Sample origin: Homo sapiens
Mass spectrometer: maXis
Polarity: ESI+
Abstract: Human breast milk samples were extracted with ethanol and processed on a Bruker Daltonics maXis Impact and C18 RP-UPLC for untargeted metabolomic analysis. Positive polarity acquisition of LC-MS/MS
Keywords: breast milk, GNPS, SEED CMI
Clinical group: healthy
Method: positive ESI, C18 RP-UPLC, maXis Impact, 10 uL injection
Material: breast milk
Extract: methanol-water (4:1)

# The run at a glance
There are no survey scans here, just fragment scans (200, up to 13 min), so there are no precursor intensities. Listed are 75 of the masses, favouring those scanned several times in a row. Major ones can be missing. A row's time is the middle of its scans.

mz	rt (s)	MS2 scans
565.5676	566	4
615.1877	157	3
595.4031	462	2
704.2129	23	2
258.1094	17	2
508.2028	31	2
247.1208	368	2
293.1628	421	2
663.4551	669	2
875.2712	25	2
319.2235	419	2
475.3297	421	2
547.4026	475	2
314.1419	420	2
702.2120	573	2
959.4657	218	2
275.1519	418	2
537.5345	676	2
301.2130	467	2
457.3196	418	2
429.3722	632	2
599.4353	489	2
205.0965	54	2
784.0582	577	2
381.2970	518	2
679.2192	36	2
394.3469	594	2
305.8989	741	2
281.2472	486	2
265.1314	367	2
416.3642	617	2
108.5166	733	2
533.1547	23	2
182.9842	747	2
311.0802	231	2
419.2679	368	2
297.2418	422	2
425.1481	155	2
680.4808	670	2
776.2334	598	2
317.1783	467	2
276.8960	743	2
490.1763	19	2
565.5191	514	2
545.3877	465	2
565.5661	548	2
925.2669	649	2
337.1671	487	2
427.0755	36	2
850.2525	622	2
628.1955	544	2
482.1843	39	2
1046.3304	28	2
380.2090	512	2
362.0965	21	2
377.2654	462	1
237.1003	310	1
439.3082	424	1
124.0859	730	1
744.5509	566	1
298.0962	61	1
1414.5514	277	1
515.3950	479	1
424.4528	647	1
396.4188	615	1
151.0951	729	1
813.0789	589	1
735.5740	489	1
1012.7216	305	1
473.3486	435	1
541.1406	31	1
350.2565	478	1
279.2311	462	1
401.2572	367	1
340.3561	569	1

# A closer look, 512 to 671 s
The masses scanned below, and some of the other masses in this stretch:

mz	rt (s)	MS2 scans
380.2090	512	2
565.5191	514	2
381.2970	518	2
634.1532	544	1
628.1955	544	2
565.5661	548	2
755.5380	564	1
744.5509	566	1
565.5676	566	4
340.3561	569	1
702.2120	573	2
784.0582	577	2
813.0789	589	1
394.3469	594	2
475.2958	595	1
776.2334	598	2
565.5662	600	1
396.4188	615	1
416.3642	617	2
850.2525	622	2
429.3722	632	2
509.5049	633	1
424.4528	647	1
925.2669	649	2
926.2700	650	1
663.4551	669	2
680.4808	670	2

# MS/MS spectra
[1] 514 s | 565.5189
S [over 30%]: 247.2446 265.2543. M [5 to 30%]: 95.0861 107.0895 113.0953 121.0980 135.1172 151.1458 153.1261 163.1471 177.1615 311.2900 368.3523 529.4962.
Composition C36H69O4+; not identified further. This scan alone may not settle the call.

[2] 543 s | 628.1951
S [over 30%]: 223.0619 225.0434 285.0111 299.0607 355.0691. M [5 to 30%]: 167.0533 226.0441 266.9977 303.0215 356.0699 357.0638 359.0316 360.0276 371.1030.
Reads as siloxane background ion.

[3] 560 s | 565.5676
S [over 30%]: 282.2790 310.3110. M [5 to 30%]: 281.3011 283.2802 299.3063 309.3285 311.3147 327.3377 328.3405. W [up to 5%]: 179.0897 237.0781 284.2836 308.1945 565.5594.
[M+H]+ of C36H72N2O2; probably N-[2-(hexadecanoylamino)ethyl]octadecanamide, CCCCCCCCCCCCCCCCCC(=O)NCCNC(=O)CCCCCCCCCCCCCCC or a near isomer. Likely class: Fatty Acyls. This scan alone may not settle the call.
Annotated peaks: 282.2790 C18H36NO+; 299.3063 C18H39N2O+; 310.3110 C20H40NO+; 327.3377 C20H43N2O+

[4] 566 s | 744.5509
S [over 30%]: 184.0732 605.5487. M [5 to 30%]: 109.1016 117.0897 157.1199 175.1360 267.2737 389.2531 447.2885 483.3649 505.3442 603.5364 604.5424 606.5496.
Ion formula probably C41H79NO8P+. Likely class: Glycerophospholipids.
Annotated peaks: 109.1016 C8H13+; 184.0732 C5H15NO4P+; 447.2885 C23H44O6P+; 603.5364 C39H71O4+; 604.5424 C35H75NO4P+; 605.5487 C39H73O4+

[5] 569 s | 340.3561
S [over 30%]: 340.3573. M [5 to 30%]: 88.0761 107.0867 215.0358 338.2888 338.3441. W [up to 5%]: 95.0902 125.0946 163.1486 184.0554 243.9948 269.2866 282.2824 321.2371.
Ion formula probably C22H46NO+. This scan alone may not settle the call.

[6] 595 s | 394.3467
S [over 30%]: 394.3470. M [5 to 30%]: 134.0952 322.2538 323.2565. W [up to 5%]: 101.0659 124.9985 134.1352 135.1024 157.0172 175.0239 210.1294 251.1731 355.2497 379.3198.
Composition C28H44N+; not identified further. This scan alone may not settle the call.

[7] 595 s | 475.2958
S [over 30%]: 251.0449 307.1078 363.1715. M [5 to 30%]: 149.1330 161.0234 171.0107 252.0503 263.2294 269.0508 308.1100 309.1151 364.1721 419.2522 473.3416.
Composition C28H44O4P+; not identified further. This scan alone may not settle the call.

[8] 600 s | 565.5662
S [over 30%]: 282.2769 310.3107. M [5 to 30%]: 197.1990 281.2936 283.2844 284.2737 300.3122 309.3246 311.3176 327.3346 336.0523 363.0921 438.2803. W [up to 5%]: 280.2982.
Composition C36H73N2O2+; not identified further. This scan alone may not settle the call.

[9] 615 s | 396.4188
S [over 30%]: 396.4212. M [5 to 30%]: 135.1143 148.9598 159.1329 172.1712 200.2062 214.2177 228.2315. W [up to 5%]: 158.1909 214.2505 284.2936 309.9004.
Ion formula probably C26H54NO+.

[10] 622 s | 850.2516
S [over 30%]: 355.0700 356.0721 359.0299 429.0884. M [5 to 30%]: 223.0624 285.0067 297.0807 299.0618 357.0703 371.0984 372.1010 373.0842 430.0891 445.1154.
Reads as siloxane background ion.

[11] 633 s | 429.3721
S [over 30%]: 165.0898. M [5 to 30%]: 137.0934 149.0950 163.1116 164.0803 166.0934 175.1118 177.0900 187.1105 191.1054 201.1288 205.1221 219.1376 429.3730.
Composition C29H49O2+; not identified further. This scan alone may not settle the call.

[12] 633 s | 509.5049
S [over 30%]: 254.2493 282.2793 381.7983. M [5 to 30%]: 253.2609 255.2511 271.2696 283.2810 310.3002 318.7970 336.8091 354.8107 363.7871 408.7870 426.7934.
Ion formula probably C32H65N2O2+. This scan alone may not settle the call. Much of the strong signal is not assigned to this ion.

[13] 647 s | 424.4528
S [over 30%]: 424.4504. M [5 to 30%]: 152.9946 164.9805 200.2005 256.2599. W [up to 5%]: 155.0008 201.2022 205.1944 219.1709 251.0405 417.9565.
Composition C28H58NO+; not identified further. This scan alone may not settle the call.

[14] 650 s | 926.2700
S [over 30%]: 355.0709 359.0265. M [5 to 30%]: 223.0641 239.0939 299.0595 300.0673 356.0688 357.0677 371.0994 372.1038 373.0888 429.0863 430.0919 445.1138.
Reads as siloxane background ion.

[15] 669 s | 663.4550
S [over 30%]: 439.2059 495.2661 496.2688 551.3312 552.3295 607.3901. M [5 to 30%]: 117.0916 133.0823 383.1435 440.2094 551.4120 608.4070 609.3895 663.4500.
[M+H]+ of C42H63O4P, probably Tris(2,4-di-tert-butylphenyl)phosphate, CC(C)(C)c1ccc(OP(=O)(Oc2ccc(C(C)(C)C)cc2C(C)(C)C)Oc2ccc(C(C)(C)C)cc2C(C)(C)C)c(C(C)(C)C)c1. Likely class: Organic phosphoric acids and derivatives.
Annotated peaks: 495.2661 C30H40O4P+; 551.3312 C34H48O4P+; 607.3901 C38H56O4P+; 663.4500 C42H64O4P+ (precursor)
Structure candidates for C42H63O4P [M+H]+, most likely first: Tris(2,4-di-tert-butylphenyl)phosphate, CC(C)(C)c1ccc(OP(=O)(Oc2ccc(C(C)(C)C)cc2C(C)(C)C)Oc2ccc(C(C)(C)C)cc2C(C)(C)C)c(C(C)(C)C)c1 81%; something else 19%

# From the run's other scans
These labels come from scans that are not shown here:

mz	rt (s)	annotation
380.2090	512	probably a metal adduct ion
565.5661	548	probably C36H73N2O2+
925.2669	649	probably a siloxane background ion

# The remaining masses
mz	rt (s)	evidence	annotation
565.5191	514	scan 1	probably C36H69O4+
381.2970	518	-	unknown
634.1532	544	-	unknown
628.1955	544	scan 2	probably a siloxane background ion
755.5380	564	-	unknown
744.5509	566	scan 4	tentatively C41H79NO8P+
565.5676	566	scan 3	likely N-[2-(hexadecanoylamino)ethyl]octadecanamide or an isomer, C36H72N2O2 [M+H]+, usually a lab contaminant
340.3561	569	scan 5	tentatively C22H46NO+
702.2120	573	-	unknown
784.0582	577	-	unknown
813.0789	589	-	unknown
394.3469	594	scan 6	probably C28H44N+
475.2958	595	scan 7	probably C28H44O4P+
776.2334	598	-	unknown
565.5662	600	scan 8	probably C36H73N2O2+
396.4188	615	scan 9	tentatively C26H54NO+
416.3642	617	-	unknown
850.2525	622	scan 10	probably a siloxane background ion
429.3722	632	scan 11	probably C29H49O2+
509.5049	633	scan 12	tentatively C32H65N2O2+ (the spectrum may be mixed)
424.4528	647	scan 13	probably C28H58NO+
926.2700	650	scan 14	probably a siloxane background ion
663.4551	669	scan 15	likely Tris(2,4-di-tert-butylphenyl)phosphate, C42H63O4P [M+H]+, usually a lab contaminant
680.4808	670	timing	probably [M+NH4]+ of the molecule that gives 663.4551 (likely Tris(2,4-di-tert-butylphenyl)phosphate), usually a lab contaminant

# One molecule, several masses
- At 669 s, 2 masses probably come from one molecule, likely Tris(2,4-di-tert-butylphenyl)phosphate (C42H63O4P), usually a lab contaminant: 663.4551 [M+H]+ and 680.4808 [M+NH4]+.